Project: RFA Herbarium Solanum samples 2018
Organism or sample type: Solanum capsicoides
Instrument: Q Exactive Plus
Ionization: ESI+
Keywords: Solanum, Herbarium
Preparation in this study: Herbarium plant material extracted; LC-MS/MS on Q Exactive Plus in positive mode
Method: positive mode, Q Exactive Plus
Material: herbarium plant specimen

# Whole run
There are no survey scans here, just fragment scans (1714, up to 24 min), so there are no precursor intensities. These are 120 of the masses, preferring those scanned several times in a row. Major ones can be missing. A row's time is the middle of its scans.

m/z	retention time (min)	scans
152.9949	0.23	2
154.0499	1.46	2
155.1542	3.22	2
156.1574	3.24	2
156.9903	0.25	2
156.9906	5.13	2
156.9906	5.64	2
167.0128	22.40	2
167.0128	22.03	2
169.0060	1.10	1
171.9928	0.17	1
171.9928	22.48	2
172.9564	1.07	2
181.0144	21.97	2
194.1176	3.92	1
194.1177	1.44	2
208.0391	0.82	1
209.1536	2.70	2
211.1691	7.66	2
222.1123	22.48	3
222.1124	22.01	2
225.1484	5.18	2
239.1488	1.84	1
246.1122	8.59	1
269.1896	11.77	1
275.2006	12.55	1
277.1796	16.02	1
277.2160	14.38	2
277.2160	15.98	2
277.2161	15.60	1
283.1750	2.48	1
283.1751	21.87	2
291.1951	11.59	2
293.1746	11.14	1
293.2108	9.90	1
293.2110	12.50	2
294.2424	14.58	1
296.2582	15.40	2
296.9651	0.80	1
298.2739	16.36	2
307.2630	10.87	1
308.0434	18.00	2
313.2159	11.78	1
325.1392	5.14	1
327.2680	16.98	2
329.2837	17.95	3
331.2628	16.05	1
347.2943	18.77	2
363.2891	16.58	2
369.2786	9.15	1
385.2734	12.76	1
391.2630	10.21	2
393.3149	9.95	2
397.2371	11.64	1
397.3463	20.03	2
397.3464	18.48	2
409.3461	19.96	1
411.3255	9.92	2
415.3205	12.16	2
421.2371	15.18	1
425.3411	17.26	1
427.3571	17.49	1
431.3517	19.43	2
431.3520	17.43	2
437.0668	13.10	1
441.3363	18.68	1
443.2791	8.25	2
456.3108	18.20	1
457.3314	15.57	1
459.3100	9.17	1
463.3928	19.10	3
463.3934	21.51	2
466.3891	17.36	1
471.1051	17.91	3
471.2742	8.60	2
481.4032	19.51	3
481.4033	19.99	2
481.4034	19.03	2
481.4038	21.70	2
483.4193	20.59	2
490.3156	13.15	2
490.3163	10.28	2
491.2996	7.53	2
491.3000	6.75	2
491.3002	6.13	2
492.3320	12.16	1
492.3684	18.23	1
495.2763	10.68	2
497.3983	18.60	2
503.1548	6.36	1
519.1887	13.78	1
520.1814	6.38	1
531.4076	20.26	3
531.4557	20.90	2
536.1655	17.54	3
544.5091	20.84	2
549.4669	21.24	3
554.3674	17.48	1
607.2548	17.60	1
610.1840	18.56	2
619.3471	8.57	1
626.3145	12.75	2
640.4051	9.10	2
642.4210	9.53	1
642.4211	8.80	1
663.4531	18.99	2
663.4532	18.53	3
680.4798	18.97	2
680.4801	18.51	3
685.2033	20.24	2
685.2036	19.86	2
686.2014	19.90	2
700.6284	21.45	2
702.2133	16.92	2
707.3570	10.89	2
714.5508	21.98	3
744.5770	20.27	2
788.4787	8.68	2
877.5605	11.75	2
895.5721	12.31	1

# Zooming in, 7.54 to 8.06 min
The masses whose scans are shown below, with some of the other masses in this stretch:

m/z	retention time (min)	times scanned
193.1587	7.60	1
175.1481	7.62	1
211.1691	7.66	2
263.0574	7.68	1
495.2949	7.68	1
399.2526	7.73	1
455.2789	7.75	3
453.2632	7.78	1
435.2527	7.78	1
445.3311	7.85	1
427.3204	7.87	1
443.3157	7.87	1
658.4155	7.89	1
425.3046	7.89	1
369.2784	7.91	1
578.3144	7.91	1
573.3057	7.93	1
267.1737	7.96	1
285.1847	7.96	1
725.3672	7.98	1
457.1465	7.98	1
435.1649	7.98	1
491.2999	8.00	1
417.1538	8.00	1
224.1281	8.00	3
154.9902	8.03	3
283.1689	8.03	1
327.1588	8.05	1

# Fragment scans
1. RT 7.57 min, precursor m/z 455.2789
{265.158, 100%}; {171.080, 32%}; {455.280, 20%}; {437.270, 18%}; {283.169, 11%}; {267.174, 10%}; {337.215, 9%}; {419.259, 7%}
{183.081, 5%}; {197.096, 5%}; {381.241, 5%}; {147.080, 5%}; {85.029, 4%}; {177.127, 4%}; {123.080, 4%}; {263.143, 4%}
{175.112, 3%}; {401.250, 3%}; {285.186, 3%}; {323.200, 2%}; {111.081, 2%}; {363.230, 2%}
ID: Composition C28H39O5+; not identified further. Likely class: Steroids and steroid derivatives.
Annotated peaks:
85.029 C4H5O2+
147.080 C10H11O+
171.080 C12H11O+
177.127 C12H17O+
183.081 C13H11O+
197.096 C14H13O+
265.158 C19H21O+
267.174 C19H23O+
283.169 C19H23O2+
337.215 C23H29O2+
419.259 C28H35O3+
437.270 C28H37O4+
455.280 C28H39O5+ precursor

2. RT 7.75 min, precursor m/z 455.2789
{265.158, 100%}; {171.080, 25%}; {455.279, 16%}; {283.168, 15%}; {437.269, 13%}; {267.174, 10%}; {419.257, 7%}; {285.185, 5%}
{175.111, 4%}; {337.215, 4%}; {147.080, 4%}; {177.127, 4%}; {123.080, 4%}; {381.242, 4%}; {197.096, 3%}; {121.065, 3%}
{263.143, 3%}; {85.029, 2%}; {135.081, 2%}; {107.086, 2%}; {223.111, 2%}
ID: Composition C28H39O5+; not identified further.
Annotated peaks:
171.080 C12H11O+
175.111 C12H15O+
265.158 C19H21O+
267.174 C19H23O+
283.168 C19H23O2+
285.185 C19H25O2+
337.215 C23H29O2+
419.257 C28H35O3+
437.269 C28H37O4+
455.279 C28H39O5+ precursor

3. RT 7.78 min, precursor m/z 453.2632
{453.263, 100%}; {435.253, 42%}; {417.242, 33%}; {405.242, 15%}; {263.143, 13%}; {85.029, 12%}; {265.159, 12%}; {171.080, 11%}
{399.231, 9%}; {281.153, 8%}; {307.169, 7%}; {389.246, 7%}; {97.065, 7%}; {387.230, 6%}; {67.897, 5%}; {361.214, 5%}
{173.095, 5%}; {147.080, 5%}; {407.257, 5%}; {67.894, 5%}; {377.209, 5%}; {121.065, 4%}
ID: Composition C28H37O5+; not identified further. Likely class: Steroids and steroid derivatives.
Annotated peaks:
85.029 C4H5O2+
97.065 C6H9O+
121.065 C8H9O+
147.080 C10H11O+
171.080 C12H11O+
173.095 C12H13O+
263.143 C19H19O+
265.159 C19H21O+
281.153 C19H21O2+
307.169 C21H23O2+
389.246 C27H33O2+
399.231 C28H31O2+
405.242 C27H33O3+
407.257 C27H35O3+
417.242 C28H33O3+
435.253 C28H35O4+
453.263 C28H37O5+ precursor

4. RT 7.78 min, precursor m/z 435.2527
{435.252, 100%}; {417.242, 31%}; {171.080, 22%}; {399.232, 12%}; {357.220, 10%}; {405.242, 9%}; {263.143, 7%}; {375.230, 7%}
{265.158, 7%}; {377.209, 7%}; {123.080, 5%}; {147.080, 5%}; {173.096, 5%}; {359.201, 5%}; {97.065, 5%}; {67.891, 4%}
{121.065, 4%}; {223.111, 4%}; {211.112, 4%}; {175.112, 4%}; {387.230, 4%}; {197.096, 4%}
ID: Composition C28H35O4+; not identified further.
Annotated peaks:
97.065 C6H9O+
121.065 C8H9O+
123.080 C8H11O+
147.080 C10H11O+
171.080 C12H11O+
173.096 C12H13O+
175.112 C12H15O+
197.096 C14H13O+
211.112 C15H15O+
223.111 C16H15O+
263.143 C19H19O+
265.158 C19H21O+
359.201 C25H27O2+
399.232 C28H31O2+
405.242 C27H33O3+
417.242 C28H33O3+
435.252 C28H35O4+ precursor

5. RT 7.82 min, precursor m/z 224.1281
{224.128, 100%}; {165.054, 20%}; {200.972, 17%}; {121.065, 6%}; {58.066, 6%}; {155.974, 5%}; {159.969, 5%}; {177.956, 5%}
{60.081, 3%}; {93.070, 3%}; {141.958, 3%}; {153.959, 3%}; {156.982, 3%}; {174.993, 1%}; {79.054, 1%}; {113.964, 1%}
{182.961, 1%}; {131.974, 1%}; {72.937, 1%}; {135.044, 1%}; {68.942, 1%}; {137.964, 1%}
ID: Ion formula probably C12H18NO3+.

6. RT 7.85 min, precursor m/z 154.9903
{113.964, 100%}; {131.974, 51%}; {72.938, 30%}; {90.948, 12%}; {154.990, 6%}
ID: Likely inorganic or metal-containing ion.

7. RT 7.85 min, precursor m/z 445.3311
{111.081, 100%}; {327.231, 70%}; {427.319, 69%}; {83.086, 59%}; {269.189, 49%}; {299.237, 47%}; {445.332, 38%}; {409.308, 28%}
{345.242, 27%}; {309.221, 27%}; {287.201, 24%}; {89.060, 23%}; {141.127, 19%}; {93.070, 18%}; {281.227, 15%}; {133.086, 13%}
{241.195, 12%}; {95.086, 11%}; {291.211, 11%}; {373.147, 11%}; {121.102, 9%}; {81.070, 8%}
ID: Composition C28H45O4+; not identified further. Likely class: Steroids and steroid derivatives.
Annotated peaks:
81.070 C6H9+
83.086 C6H11+
93.070 C7H9+
95.086 C7H11+
111.081 C7H11O+
141.127 C9H17O+
241.195 C18H25+
269.189 C19H25O+
281.227 C21H29+
287.201 C19H27O2+
299.237 C21H31O+
327.231 C22H31O2+
345.242 C22H33O3+
427.319 C28H43O3+
445.332 C28H45O4+ precursor

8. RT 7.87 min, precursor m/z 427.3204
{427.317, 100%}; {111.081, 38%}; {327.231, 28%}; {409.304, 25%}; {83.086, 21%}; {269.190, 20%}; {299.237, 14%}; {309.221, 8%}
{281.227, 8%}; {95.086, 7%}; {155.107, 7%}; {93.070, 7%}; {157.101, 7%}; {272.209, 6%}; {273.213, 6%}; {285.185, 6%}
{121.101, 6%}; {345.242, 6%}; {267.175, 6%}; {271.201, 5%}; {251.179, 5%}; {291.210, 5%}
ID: By mass alone: 157.101 C12H13+, 155.107 C9H15O2+, 111.081 C7H11O+, 93.070 C7H9+, 83.086 C6H11+. No formula scored well. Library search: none.

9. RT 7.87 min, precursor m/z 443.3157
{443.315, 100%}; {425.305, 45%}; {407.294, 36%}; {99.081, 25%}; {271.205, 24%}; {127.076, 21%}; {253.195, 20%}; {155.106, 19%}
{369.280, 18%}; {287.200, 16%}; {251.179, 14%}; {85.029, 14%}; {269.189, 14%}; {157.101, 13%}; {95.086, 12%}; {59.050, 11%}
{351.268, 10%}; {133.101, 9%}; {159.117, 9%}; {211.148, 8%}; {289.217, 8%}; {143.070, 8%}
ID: Composition C28H43O4+; not identified further.
Annotated peaks:
59.050 C3H7O+
85.029 C4H5O2+
95.086 C7H11+
99.081 C6H11O+
127.076 C7H11O2+
133.101 C10H13+
143.070 C7H11O3+
155.106 C9H15O2+
157.101 C12H13+
159.117 C12H15+
211.148 C16H19+
251.179 C19H23+
253.195 C19H25+
269.189 C19H25O+
271.205 C19H27O+
287.200 C19H27O2+
289.217 C19H29O2+
351.268 C25H35O+
369.280 C25H37O2+
407.294 C28H39O2+
425.305 C28H41O3+
443.315 C28H43O4+ precursor

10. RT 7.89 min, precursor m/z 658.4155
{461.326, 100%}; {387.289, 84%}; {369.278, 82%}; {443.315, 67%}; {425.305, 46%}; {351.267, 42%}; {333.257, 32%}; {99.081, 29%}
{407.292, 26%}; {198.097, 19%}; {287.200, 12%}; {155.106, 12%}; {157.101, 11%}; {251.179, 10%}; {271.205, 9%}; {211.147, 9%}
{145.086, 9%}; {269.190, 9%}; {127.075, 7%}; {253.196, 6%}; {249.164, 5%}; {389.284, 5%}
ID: C34H60NO11+; most likely C34H56O11 as [M+NH4]+. No structure assigned.
Annotated peaks:
99.081 C6H11O+
127.075 C7H11O2+
145.086 C7H13O3+
155.106 C9H15O2+
157.101 C12H13+
198.097 C6H16NO6+
211.147 C16H19+
249.164 C19H21+
251.179 C19H23+
253.196 C19H25+
269.190 C19H25O+
271.205 C19H27O+
287.200 C19H27O2+
333.257 C25H33+
387.289 C25H39O3+
461.326 C28H45O5+

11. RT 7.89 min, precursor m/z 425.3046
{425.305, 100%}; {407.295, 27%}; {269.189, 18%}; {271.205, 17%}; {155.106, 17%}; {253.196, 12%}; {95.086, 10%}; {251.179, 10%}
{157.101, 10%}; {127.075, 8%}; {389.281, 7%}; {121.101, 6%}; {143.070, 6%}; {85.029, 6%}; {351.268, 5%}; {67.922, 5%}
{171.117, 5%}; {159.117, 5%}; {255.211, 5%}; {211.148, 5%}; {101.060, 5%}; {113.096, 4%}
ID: Composition C28H41O3+; not identified further. Likely class: Steroids and steroid derivatives.
Annotated peaks:
85.029 C4H5O2+
95.086 C7H11+
101.060 C5H9O2+
113.096 C7H13O+
127.075 C7H11O2+
143.070 C7H11O3+
155.106 C9H15O2+
157.101 C12H13+
159.117 C12H15+
171.117 C13H15+
211.148 C16H19+
251.179 C19H23+
253.196 C19H25+
255.211 C19H27+
269.189 C19H25O+
271.205 C19H27O+
351.268 C25H35O+
407.295 C28H39O2+
425.305 C28H41O3+ precursor

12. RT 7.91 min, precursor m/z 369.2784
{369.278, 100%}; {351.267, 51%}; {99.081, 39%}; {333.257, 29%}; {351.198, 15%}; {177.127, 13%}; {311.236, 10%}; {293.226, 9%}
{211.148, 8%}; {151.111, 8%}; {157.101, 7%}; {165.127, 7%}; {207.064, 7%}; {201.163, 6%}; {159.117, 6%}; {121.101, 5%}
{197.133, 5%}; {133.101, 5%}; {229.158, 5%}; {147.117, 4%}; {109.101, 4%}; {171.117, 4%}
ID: Composition C25H37O2+; not identified further.
Annotated peaks:
99.081 C6H11O+
109.101 C8H13+
133.101 C10H13+
147.117 C11H15+
151.111 C10H15O+
157.101 C12H13+
159.117 C12H15+
165.127 C11H17O+
171.117 C13H15+
177.127 C12H17O+
197.133 C15H17+
211.148 C16H19+
229.158 C16H21O+
293.226 C22H29+
333.257 C25H33+
351.267 C25H35O+
369.278 C25H37O2+ precursor

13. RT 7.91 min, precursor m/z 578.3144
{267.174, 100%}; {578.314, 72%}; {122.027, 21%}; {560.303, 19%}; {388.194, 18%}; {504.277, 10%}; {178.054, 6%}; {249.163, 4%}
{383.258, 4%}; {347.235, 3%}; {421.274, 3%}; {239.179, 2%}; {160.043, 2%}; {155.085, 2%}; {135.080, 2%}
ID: C31H48NO7S+; most likely C31H47NO7S as [M+H]+. No structure assigned. Likely class: Steroids and steroid derivatives.
Annotated peaks:
122.027 C3H8NO2S+
178.054 C6H12NO3S+
267.174 C19H23O+
388.194 C22H30NO3S+
504.277 C28H42NO5S+
560.303 C31H46NO6S+
578.314 C31H48NO7S+ precursor

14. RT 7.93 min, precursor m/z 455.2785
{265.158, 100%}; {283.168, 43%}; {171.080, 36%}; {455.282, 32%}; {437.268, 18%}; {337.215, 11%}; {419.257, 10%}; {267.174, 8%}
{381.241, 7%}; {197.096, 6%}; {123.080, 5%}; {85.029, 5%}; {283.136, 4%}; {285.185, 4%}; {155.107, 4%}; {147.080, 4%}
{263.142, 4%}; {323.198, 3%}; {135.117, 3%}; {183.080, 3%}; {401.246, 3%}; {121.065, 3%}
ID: Composition C28H39O5+; not identified further. Likely class: Steroids and steroid derivatives.
Annotated peaks:
85.029 C4H5O2+
123.080 C8H11O+
171.080 C12H11O+
197.096 C14H13O+
265.158 C19H21O+
267.174 C19H23O+
283.168 C19H23O2+
337.215 C23H29O2+
381.241 C25H33O3+
437.268 C28H37O4+
455.282 C28H39O5+ precursor

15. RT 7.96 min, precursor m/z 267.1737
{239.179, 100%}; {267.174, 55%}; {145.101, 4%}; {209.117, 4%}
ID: Composition C19H23O+; not identified further.
Annotated peaks:
145.101 C11H13+
239.179 C18H23+
267.174 C19H23O+ precursor

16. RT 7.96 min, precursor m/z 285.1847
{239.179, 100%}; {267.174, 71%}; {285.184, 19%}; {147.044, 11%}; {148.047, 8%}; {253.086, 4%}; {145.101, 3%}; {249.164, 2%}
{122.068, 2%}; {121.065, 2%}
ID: Composition C19H25O2+; not identified further.
Annotated peaks:
147.044 C9H7O2+
239.179 C18H23+
267.174 C19H23O+
285.184 C19H25O2+ precursor

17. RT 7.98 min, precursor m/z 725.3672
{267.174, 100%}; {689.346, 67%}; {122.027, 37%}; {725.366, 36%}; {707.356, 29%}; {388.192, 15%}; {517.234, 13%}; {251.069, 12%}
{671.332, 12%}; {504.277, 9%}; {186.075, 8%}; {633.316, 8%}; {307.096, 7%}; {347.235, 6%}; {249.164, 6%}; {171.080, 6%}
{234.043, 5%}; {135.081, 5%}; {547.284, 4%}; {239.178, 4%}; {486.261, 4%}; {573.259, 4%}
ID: Precursor loses H2O to 707.356, 2 H2O to 689.346. No formula scored well. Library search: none.

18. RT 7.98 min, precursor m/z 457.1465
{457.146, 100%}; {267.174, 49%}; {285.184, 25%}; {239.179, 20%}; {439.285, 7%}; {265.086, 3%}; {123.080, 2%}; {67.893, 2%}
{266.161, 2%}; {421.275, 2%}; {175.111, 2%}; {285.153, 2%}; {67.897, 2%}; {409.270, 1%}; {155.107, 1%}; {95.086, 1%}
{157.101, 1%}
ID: C22H26NaO9+; most likely C22H26O9 as [M+Na]+. No structure assigned. Another ion of the same compound would help confirm this.
Annotated peaks:
123.080 C8H11O+
239.179 C18H23+
265.086 C17H13O3+
267.174 C19H23O+
285.184 C19H25O2+
457.146 C22H26NaO9+ precursor

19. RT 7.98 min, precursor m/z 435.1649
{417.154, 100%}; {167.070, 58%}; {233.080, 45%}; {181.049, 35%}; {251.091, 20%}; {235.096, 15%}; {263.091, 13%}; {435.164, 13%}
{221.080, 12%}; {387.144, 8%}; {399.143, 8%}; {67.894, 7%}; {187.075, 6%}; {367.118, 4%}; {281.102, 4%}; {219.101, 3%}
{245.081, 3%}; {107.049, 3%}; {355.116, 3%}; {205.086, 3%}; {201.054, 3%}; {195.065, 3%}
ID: Appears at about the same time as scan 18, and the two masses fit one molecule, C22H26O9, as [M+Na]+ there and [M+H]+ here. [M+H]+ of C22H26O9; a weak lead is Ciwujiatone, COc1cc(C(=O)C2COC(c3cc(OC)c(O)c(OC)c3)C2CO)cc(OC)c1O or something close to it. Likely class: Furanoid lignans.
Ranked candidates for C22H26O9 [M+H]+:
Ciwujiatone, COc1cc(C(=O)C2COC(c3cc(OC)c(O)c(OC)c3)C2CO)cc(OC)c1O: 38%
COc1cc(C2OCC3C2COC3(O)c2cc(OC)c(O)c(OC)c2)cc(OC)c1O (in silico): 3%
other: 59%
Annotated peaks:
167.070 C9H11O3+
181.049 C9H9O4+
187.075 C12H11O2+
221.080 C12H13O4+
233.080 C13H13O4+
235.096 C13H15O4+
251.091 C13H15O5+
263.091 C14H15O5+
367.118 C21H19O6+
387.144 C21H23O7+
399.143 C22H23O7+
417.154 C22H25O8+
435.164 C22H27O9+ precursor

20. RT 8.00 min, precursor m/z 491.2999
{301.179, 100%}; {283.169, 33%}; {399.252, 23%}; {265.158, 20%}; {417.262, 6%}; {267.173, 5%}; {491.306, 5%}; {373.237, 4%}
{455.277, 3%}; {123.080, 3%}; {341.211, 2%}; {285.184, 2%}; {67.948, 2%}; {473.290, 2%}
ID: Composition C28H43O7+; not identified further.
Annotated peaks:
265.158 C19H21O+
283.169 C19H23O2+
301.179 C19H25O3+
373.237 C23H33O4+
399.252 C25H35O4+
417.262 C25H37O5+
491.306 C28H43O7+ precursor

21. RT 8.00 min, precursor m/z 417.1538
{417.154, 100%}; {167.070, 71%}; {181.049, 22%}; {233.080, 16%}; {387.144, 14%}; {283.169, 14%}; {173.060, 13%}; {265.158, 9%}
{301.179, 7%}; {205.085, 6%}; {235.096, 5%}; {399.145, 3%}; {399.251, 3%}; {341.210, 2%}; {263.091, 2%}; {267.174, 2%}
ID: Comes out with scan 19, and the two masses fit one molecule, C22H26O9, as [M+H]+ there and [M+H-H2O]+ here. The ion is then C22H25O8+.
Annotated peaks:
167.070 C9H11O3+
173.060 C11H9O2+
181.049 C9H9O4+
205.085 C12H13O3+
233.080 C13H13O4+
235.096 C13H15O4+
265.158 C19H21O+
283.169 C19H23O2+
301.179 C19H25O3+
387.144 C21H23O7+
399.145 C22H23O7+
417.154 C22H25O8+ precursor

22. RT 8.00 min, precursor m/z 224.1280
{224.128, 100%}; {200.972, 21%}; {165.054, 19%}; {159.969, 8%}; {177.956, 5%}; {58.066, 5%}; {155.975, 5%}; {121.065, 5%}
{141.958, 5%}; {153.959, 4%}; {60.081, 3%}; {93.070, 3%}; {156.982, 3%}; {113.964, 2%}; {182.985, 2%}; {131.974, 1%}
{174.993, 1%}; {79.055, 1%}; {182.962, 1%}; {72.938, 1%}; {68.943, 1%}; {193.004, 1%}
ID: Ion formula probably C12H18NO3+.

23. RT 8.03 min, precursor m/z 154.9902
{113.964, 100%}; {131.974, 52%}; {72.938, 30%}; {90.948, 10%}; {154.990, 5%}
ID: Likely inorganic or metal-containing ion.

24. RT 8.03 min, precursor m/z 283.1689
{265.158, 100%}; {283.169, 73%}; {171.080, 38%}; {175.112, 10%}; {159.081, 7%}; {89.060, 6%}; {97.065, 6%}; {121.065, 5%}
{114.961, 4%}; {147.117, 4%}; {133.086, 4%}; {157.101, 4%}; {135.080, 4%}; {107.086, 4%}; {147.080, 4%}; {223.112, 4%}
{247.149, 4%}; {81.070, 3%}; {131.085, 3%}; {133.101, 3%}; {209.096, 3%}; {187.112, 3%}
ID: Composition C19H23O2+; not identified further.
Annotated peaks:
97.065 C6H9O+
121.065 C8H9O+
147.117 C11H15+
157.101 C12H13+
159.081 C11H11O+
171.080 C12H11O+
175.112 C12H15O+
265.158 C19H21O+
283.169 C19H23O2+ precursor

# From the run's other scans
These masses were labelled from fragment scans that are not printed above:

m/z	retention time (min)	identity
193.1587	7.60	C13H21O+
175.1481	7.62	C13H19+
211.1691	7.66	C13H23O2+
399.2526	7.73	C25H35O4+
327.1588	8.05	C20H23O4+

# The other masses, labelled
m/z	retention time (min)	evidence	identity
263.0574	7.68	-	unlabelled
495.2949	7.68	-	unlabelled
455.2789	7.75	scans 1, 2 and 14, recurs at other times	C28H39O5+ (perhaps background, or a peak's tail)
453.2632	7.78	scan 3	C28H37O5+
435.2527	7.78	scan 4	C28H35O4+
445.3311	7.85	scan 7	C28H45O4+
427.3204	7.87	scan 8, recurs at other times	unlabelled (perhaps background, or a peak's tail)
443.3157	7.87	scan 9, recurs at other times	C28H43O4+ (perhaps background, or a peak's tail)
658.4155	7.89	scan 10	probably C34H56O11 [M+NH4]+
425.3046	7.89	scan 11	C28H41O3+
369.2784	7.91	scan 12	C25H37O2+
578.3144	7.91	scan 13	probably C31H47NO7S [M+H]+
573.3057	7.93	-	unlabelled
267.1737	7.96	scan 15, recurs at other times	C19H23O+ (perhaps background, or a peak's tail)
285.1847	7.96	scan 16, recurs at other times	C19H25O2+ (perhaps background, or a peak's tail)
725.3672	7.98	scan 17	unlabelled
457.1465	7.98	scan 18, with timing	probably [M+Na]+ of the molecule that gives 435.1649 (tentatively Ciwujiatone or an isomer)
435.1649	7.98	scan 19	tentatively Ciwujiatone or an isomer, C22H26O9 [M+H]+
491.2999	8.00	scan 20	C28H43O7+
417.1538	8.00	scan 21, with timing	probably [M+H-H2O]+ of the molecule that gives 435.1649 (tentatively Ciwujiatone or an isomer)
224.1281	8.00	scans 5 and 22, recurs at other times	tentatively C12H18NO3+ (perhaps background, or a peak's tail)
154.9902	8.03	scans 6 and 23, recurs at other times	probably an inorganic or metal-containing ion (perhaps background, or a peak's tail)
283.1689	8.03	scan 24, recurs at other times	C19H23O2+ (perhaps background, or a peak's tail)

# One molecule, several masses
- At 7.98 min, 3 masses probably come from one molecule, tentatively Ciwujiatone or an isomer (C22H26O9): 435.1649 [M+H]+, 457.1465 [M+Na]+ and 417.1538 [M+H-H2O]+.